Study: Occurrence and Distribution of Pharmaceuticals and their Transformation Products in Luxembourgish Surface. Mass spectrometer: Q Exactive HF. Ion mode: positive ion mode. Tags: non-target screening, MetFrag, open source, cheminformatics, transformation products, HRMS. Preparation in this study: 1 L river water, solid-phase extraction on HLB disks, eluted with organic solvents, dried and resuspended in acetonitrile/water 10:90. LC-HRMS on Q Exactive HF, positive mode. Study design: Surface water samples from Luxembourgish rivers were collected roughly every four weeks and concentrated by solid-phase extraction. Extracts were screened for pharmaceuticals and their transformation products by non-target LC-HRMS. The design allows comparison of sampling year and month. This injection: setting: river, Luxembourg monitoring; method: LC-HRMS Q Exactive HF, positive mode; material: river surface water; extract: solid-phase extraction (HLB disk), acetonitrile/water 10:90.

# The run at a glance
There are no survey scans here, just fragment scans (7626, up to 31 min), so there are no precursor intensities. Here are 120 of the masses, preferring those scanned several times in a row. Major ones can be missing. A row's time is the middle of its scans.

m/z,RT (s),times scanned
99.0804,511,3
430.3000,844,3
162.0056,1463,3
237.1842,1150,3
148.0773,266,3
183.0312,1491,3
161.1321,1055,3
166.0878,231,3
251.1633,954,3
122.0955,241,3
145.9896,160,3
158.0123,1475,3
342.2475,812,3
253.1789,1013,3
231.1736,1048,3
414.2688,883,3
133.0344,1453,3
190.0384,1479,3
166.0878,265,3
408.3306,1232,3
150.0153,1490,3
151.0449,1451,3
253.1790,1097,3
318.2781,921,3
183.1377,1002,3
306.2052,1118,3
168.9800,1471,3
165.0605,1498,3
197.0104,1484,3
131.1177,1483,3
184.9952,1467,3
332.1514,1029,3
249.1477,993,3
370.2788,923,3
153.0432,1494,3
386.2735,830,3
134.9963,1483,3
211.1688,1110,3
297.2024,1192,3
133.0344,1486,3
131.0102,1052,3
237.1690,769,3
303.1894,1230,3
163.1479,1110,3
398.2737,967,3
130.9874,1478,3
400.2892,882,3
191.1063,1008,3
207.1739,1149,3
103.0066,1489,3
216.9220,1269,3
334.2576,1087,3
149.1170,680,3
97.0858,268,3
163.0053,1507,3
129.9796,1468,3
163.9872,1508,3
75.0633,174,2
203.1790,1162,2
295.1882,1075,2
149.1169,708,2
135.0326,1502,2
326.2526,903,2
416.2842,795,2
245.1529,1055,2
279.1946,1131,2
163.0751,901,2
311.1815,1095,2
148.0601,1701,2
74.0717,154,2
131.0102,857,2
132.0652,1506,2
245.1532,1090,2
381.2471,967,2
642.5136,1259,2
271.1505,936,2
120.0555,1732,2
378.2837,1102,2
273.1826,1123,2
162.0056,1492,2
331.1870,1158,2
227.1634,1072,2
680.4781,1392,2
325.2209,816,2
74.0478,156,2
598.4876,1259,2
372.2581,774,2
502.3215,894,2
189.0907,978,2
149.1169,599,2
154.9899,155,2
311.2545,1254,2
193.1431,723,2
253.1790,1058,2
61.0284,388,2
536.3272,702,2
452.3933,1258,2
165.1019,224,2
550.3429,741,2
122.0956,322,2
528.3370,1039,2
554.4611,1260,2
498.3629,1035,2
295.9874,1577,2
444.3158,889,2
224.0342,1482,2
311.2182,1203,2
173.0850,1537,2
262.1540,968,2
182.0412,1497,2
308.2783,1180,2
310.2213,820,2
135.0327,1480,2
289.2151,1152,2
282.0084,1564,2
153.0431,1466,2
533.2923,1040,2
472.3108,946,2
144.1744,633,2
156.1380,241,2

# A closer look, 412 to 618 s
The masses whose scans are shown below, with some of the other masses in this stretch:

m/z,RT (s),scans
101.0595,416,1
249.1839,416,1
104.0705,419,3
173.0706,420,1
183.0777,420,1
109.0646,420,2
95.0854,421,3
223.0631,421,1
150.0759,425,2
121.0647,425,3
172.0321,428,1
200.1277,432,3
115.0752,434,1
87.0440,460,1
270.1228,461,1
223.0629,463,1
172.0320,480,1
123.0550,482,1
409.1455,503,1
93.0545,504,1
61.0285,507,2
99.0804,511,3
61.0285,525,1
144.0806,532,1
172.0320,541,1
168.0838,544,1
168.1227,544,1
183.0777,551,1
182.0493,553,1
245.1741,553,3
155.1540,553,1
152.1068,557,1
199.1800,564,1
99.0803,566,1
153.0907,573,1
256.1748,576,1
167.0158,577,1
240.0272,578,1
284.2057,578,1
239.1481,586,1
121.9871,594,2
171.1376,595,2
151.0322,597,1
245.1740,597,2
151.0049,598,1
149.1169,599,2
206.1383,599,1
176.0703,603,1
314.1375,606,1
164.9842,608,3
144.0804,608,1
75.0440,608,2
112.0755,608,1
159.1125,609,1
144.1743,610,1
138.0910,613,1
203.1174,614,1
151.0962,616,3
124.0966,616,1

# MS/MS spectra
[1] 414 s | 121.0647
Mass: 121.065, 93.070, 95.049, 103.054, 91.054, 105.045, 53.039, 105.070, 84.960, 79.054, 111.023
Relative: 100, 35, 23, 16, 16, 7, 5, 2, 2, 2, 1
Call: The ion is C8H9O+. Confidence 1.00.
Assigned peaks: 53.039 = C4H5+ (C4H4O lost); 79.054 = C6H7+ (C2H2O lost); 91.054 = C7H7+ (CH2O lost); 93.070 = C7H9+ (CO lost); 95.049 = C6H7O+ (C2H2 lost); 103.054 = C8H7+ (H2O lost); 121.065 = precursor

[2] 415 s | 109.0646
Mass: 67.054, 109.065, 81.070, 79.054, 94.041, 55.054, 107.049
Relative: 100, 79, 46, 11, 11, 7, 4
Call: The ion is C7H9O+. Confidence 1.00.
Assigned peaks: 55.054 = C4H7+ (C3H2O lost); 67.054 = C5H7+ (C2H2O lost); 79.054 = C6H7+ (CH2O lost); 81.070 = C6H9+ (CO lost); 94.041 = C6H6O+•; 109.065 = precursor

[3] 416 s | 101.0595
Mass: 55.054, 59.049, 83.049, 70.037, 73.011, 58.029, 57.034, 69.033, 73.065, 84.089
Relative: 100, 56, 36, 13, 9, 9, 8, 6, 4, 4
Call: The ion is C5H9O2+. Possibly formed in the source. Confidence 1.00.
Assigned peaks: 55.054 = C4H7+ (CH2O2 lost); 57.034 = C3H5O+ (C2H4O lost); 59.049 = C3H7O+ (C2H2O lost); 69.033 = C4H5O+ (CH4O lost); 73.065 = C4H9O+ (CO lost); 83.049 = C5H7O+ (H2O lost)

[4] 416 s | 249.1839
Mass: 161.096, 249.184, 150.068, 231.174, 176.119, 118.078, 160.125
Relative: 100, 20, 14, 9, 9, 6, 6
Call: Tentative composition C16H25O2+. Confidence 0.86.
Assigned peaks: 150.068 = C9H10O2+•; 161.096 = C11H13O+ (C5H12O lost); 231.174 = C16H23O+ (H2O lost); 249.184 = precursor

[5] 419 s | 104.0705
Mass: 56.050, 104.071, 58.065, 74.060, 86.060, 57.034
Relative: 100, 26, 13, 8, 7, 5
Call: The ion is C4H10NO2+. Confidence 1.00.
Assigned peaks: 56.050 = C3H6N+ (CH4O2 lost); 57.034 = C3H5O+ (CH5NO lost); 58.065 = C3H8N+ (CH2O2 lost); 74.060 = C3H8NO+ (CH2O lost); 86.060 = C4H8NO+ (H2O lost); 104.071 = precursor

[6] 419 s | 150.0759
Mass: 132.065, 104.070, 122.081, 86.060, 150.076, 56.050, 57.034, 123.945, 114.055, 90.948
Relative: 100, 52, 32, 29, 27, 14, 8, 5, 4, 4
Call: C5H12NO4+; most likely C5H11NO4 as [M+H]+. No structure assigned. Confidence 0.99.
Ranked candidates for C5H11NO4 [M+H]+: 0.24 N-[1,3-dihydroxy-2-(hydroxymethyl)propan-2-yl]formamide, O=CNC(CO)(CO)CO; 0.06 N-(2,3,4-trihydroxybutyl)formamide, O=CNCC(O)C(O)CO; 0.70 not listed
Assigned peaks: 56.050 = C3H6N+ (C2H6O4 lost); 57.034 = C3H5O+ (C2H7NO3 lost); 86.060 = C4H8NO+ (CH2O2 + H2O lost); 104.070 = C4H10NO2+ (CH2O2 lost); 114.055 = C5H8NO2+ (2 H2O lost); 122.081 = C4H12NO3+ (CO lost); 132.065 = C5H10NO3+ (H2O lost); 150.076 = precursor

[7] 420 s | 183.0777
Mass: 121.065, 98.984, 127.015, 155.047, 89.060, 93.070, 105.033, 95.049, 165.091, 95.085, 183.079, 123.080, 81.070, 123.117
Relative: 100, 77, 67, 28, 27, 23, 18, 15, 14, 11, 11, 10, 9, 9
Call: The ion is C11H12NaO+. This ion alone may not settle the call. Confidence 0.95.
Assigned peaks: 81.070 = C6H9+; 93.070 = C7H9+ (C4H3NaO lost); 95.049 = C6H7O+ (C5H5Na lost); 95.085 = C7H11+ (C4HNaO lost); 105.033 = C7H5O+ (C4H7Na lost); 121.065 = C8H9O+ (C3H3Na lost); 123.080 = C8H11O+ (C3HNa lost); 127.015 = C7H4NaO+ (C4H8 lost); 155.047 = C9H8NaO+ (C2H4 lost); 183.079 = precursor

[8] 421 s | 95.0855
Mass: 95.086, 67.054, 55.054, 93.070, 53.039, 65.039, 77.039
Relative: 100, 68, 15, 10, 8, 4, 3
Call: The ion is C7H11+. Confidence 1.00.
Ranked candidates for C7H12O [M+H-H2O]+: 0.11 2E,4Z-Heptadien-1-ol, CCC=CC=CCO; 0.89 not listed
Assigned peaks: 53.039 = C4H5+ (C3H6 lost); 55.054 = C4H7+ (C3H4 lost); 65.039 = C5H5+ (C2H6 lost); 67.054 = C5H7+ (C2H4 lost); 95.086 = precursor

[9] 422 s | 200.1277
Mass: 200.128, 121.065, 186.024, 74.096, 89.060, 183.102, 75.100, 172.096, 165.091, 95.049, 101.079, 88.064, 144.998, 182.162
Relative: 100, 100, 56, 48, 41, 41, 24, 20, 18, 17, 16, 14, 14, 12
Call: The ion is C10H18NO3+. Confidence 0.99.
Assigned peaks: 89.060 = C4H9O2+; 95.049 = C6H7O+; 121.065 = C8H9O+; 165.091 = C10H13O2+ (H2O + NH3 lost); 172.096 = C8H14NO3+ (C2H4 lost); 183.102 = C10H15O3+ (NH3 lost); 200.128 = precursor

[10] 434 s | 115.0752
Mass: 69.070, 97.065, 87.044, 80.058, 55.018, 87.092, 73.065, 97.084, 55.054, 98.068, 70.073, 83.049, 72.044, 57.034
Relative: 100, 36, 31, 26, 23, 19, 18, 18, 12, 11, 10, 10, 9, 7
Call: C6H11O2+; most likely C6H10O2 as [M+H]+. No structure assigned. Confidence 0.98.
Ranked candidates for C6H10O2 [M+H]+: 0.26 Caprolactone, O=C1CCCCCO1; 0.09 3-hexenoic acid, CCC=CCC(=O)O; 0.04 5-Hexanolide, CC1CCCC(=O)O1; 0.04 4-Methyl-2-pentenoic acid, CC(C)C=CC(=O)O; 0.57 not listed
Assigned peaks: 55.018 = C3H3O+ (C3H8O lost); 55.054 = C4H7+ (C2H4O2 lost); 57.034 = C3H5O+ (C3H6O lost); 69.070 = C5H9+ (CH2O2 lost); 73.065 = C4H9O+ (C2H2O lost); 83.049 = C5H7O+ (CH4O lost); 87.044 = C4H7O2+ (C2H4 lost); 97.065 = C6H9O+ (H2O lost)

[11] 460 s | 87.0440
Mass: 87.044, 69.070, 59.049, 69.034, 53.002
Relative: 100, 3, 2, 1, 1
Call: C4H7O2+; most likely C4H6O2 as [M+H]+. No structure assigned. Confidence 0.96.
Ranked candidates for C4H6O2 [M+H]+: 0.16 gamma-Butyrolactone, O=C1CCCO1; 0.07 CC(=O)C(C)=O; 0.06 Crotonic acid, CC=CC(=O)O; 0.71 not listed
Assigned peaks: 53.002 = C3HO+; 59.049 = C3H7O+ (CO lost); 69.034 = C4H5O+ (H2O lost); 87.044 = precursor

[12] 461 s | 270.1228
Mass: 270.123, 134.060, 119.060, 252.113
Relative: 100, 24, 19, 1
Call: C15H16N3O2+; most likely C15H15N3O2 as [M+H]+. No structure assigned. Confidence 0.96.
Assigned peaks: 119.060 = C7H7N2+; 134.060 = C8H8NO+; 252.113 = C15H14N3O+ (H2O lost); 270.123 = precursor

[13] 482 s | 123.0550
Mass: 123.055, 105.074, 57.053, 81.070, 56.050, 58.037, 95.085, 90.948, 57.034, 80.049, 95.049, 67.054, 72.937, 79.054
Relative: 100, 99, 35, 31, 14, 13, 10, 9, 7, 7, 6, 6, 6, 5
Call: Tentative composition C6H7N2O+. This spectrum alone may not be enough to confirm it.

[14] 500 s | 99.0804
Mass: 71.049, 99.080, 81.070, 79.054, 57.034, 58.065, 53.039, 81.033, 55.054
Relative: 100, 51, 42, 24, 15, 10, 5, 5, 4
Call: The ion is C6H11O+. Confidence 1.00.
Assigned peaks: 53.039 = C4H5+ (C2H6O lost); 55.054 = C4H7+ (C2H4O lost); 57.034 = C3H5O+ (C3H6 lost); 71.049 = C4H7O+ (C2H4 lost); 81.070 = C6H9+ (H2O lost); 99.080 = precursor

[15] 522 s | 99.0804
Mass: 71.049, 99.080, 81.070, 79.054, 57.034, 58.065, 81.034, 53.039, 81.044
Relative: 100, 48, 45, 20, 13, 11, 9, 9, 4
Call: C6H11O+; most likely C6H10O as [M+H]+. No structure assigned. Confidence 0.98. Likely class: Organooxygen compounds.
Ranked candidates for C6H10O [M+H]+: 0.35 Methylpentynol, C#CC(C)(O)CC; 0.05 1-cyclobutylethanone, CC(=O)C1CCC1; 0.04 hexenal, CCCC=CC=O; 0.56 not listed
Assigned peaks: 53.039 = C4H5+ (C2H6O lost); 57.034 = C3H5O+ (C3H6 lost); 71.049 = C4H7O+ (C2H4 lost); 81.070 = C6H9+ (H2O lost); 99.080 = precursor

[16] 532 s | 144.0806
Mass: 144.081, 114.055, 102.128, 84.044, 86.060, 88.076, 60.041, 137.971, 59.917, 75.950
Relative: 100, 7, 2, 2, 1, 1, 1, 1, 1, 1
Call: Not annotated.

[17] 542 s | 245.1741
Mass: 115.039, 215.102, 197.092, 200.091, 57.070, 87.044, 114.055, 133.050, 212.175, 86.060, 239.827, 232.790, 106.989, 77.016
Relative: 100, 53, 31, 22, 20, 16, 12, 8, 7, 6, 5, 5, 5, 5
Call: Tentative composition C13H25O4+. Confidence 0.64.
Assigned peaks: 57.070 = C4H9+; 87.044 = C4H7O2+; 115.039 = C5H7O3+; 133.050 = C5H9O4+

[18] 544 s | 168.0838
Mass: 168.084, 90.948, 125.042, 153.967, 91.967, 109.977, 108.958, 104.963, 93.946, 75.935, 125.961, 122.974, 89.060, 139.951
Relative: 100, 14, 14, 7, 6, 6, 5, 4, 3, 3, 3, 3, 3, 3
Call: Tentative composition C9H14NS+. A better scan would help confirm this.

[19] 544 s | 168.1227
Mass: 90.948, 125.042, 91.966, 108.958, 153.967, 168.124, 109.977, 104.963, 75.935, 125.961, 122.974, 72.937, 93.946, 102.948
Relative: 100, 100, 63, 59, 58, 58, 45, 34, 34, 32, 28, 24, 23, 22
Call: Likely inorganic or metal-containing ion. Confidence 0.80.

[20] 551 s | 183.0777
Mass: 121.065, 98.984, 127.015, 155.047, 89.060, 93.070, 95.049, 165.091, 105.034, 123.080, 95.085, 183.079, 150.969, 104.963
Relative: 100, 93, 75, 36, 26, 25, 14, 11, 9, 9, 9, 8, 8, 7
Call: The ion is C11H12NaO+. This ion alone may not settle the call. Confidence 0.95.
Assigned peaks: 93.070 = C7H9+ (C4H3NaO lost); 95.049 = C6H7O+ (C5H5Na lost); 95.085 = C7H11+ (C4HNaO lost); 105.034 = C7H5O+ (C4H7Na lost); 121.065 = C8H9O+ (C3H3Na lost); 123.080 = C8H11O+ (C3HNa lost); 127.015 = C7H4NaO+ (C4H8 lost); 155.047 = C9H8NaO+ (C2H4 lost); 183.079 = precursor

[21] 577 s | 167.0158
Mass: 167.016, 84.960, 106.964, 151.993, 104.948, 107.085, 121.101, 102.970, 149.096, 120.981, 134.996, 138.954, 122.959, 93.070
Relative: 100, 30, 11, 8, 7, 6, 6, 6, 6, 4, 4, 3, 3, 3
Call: Tentative composition C8H7O2S+. This ion alone may not settle the call.

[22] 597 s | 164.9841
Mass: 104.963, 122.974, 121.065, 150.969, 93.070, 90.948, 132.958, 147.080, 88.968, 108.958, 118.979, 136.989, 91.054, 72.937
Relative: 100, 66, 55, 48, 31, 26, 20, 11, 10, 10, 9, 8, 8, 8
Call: Likely iron adduct ion: FeC3H9O4+. Confidence 0.97.

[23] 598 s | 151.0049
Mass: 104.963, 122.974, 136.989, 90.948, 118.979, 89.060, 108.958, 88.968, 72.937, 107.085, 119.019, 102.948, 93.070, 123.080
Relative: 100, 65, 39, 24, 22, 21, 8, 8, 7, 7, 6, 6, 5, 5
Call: Likely inorganic or metal-containing ion. Confidence 0.80.

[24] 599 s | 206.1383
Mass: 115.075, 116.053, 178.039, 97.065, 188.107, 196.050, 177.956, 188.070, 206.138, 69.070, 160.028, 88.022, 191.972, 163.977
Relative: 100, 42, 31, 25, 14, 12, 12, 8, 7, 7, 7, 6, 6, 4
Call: Tentative composition C9H20NO4+. Confidence 0.78.
Assigned peaks: 69.070 = C5H9+; 97.065 = C6H9O+; 115.075 = C6H11O2+ (C3H9NO2 lost); 206.138 = precursor

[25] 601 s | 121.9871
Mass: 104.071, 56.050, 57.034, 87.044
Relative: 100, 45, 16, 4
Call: Unknown.

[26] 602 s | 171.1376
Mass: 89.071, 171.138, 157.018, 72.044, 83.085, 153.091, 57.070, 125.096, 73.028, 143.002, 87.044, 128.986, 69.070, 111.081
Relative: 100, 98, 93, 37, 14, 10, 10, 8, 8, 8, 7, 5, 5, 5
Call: C10H19O2+; most likely C10H18O2 as [M+H]+. No structure assigned.

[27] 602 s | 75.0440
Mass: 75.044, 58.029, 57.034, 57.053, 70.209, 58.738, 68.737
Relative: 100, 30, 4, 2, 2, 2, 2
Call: C3H7O2+; most likely C3H6O2 as [M+H]+. No structure assigned.

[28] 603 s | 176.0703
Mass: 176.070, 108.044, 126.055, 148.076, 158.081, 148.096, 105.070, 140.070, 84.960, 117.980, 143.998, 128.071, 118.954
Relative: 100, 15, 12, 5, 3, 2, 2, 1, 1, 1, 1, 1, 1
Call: The ion is C10H10NO2+. Confidence 0.97.
Assigned peaks: 105.070 = C8H9+ (C2HNO2 lost); 108.044 = C6H6NO+ (C4H4O lost); 126.055 = C6H8NO2+ (C4H2 lost); 148.076 = C9H10NO+ (CO lost); 176.070 = precursor

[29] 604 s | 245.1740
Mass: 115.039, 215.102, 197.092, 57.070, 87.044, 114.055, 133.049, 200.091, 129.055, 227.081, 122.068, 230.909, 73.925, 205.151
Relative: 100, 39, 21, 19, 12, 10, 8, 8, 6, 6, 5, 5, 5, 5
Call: Tentative composition C13H25O4+. Confidence 0.64.
Assigned peaks: 57.070 = C4H9+; 87.044 = C4H7O2+; 115.039 = C5H7O3+; 129.055 = C6H9O3+; 133.049 = C5H9O4+

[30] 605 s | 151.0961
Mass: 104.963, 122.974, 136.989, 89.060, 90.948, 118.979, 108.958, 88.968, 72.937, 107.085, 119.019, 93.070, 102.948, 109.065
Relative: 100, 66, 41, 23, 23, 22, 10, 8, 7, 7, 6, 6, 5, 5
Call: C6H15O4+; most likely C6H14O4 as [M+H]+. No structure assigned. Some main peaks are unassigned, so the spectrum may be mixed.

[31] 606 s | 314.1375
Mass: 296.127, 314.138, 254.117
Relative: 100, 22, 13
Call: C18H20NO4+; most likely C18H19NO4 as [M+H]+. No structure assigned. Confidence 1.00.
Ranked candidates for C18H19NO4 [M+H]+: 0.25 14-Hydroxycodeinone, COc1ccc2c3c1OC1C(=O)C=CC4(O)C(C2)N(C)CCC314; 0.08 COc1ccc2c3c1OC1C(=O)CCC4(O)C5C(CC314)C2N5C; 0.08 COc1ccc2c3c1OC1C(=O)CCC4(O)C5N(C)C5(C2)CC314; 0.06 COc1ccc2c3c1OC1C(=O)CCC4(O)C(C2)C(=N)CCC314; 0.06 COc1ccc2c3c1OC1C(=O)C=CC4(O)C(C)N(C)C2CC314; 0.47 not listed
Assigned peaks: 254.117 = C16H16NO2+ (C2H4O2 lost); 296.127 = C18H18NO3+ (H2O lost); 314.138 = precursor

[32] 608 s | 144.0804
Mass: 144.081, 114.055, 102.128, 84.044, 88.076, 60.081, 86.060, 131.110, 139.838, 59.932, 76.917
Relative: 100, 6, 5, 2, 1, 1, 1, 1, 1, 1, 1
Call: No annotation.

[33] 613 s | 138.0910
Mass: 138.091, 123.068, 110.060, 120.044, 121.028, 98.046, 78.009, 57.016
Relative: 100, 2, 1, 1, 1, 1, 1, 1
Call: Tentatively 2-Ethyl-3-hydroxy-6-methylpyridine, CCc1nc(C)ccc1O (C8H11NO, [M+H]+).

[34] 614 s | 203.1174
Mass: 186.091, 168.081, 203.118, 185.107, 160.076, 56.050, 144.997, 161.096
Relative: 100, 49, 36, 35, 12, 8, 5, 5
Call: The ion is C12H15N2O+. Confidence 0.99.
Assigned peaks: 56.050 = C3H6N+; 160.076 = C10H10NO+ (C2H5N lost); 161.096 = C11H13O+ (CH2N2 lost); 168.081 = C12H10N+ (H2O + NH3 lost); 185.107 = C12H13N2+ (H2O lost); 186.091 = C12H12NO+ (NH3 lost); 203.118 = precursor

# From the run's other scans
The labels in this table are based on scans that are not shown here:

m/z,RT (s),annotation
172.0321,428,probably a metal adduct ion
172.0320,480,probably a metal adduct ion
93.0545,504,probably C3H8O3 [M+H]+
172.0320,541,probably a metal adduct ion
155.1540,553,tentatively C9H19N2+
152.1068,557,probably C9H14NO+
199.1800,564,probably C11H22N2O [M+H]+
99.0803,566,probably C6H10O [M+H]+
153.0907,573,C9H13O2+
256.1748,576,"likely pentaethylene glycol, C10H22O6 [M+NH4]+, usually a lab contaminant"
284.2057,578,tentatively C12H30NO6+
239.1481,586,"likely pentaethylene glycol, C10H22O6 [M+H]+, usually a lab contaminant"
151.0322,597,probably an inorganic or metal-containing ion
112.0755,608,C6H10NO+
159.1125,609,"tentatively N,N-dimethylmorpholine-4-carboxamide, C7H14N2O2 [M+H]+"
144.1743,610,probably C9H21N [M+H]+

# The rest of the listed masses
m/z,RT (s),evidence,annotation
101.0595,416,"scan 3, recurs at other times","C5H9O2+ (perhaps background, or a peak's tail)"
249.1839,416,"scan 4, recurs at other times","tentatively C16H25O2+ (perhaps background, or a peak's tail)"
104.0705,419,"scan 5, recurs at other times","C4H10NO2+ (perhaps background, or a peak's tail)"
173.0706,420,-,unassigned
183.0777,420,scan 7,probably C11H12NaO+
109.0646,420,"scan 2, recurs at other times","C7H9O+ (perhaps background, or a peak's tail)"
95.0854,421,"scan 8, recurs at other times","C7H11+ (perhaps background, or a peak's tail)"
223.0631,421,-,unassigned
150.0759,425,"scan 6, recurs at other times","probably C5H11NO4 [M+H]+ (perhaps background, or a peak's tail)"
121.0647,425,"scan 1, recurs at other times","C8H9O+ (perhaps background, or a peak's tail)"
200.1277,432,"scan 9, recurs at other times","C10H18NO3+ (perhaps background, or a peak's tail)"
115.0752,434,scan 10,probably C6H10O2 [M+H]+
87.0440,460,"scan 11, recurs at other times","probably C4H6O2 [M+H]+ (perhaps background, or a peak's tail)"
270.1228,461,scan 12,probably C15H15N3O2 [M+H]+
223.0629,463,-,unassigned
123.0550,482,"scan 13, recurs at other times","tentatively C6H7N2O+ (perhaps background, or a peak's tail)"
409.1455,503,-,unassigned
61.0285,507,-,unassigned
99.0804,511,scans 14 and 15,probably C6H10O [M+H]+
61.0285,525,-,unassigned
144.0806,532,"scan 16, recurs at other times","unassigned (perhaps background, or a peak's tail)"
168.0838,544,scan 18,tentatively C9H14NS+
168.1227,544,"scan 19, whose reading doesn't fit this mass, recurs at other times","unassigned (perhaps background, or a peak's tail)"
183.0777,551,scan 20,probably C11H12NaO+
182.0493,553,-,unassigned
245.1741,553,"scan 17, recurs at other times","tentatively C13H25O4+ (perhaps background, or a peak's tail)"
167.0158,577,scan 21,tentatively C8H7O2S+
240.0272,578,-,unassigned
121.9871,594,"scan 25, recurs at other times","unassigned (perhaps background, or a peak's tail)"
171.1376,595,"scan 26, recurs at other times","probably C10H18O2 [M+H]+ (perhaps background, or a peak's tail)"
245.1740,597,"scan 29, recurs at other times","tentatively C13H25O4+ (perhaps background, or a peak's tail)"
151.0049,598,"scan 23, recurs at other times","probably an inorganic or metal-containing ion (perhaps background, or a peak's tail)"
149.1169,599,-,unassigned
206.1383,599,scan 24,tentatively C9H20NO4+
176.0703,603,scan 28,C10H10NO2+
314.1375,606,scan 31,probably C18H19NO4 [M+H]+
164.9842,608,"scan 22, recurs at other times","probably an iron adduct ion (perhaps background, or a peak's tail)"
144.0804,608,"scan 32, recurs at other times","unassigned (perhaps background, or a peak's tail)"
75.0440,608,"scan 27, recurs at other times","probably C3H6O2 [M+H]+ (perhaps background, or a peak's tail)"
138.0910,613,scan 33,"tentatively 2-Ethyl-3-hydroxy-6-methylpyridine, C8H11NO [M+H]+"
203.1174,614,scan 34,C12H15N2O+
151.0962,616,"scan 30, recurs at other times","probably C6H14O4 [M+H]+ (the spectrum may be mixed) (perhaps background, or a peak's tail)"
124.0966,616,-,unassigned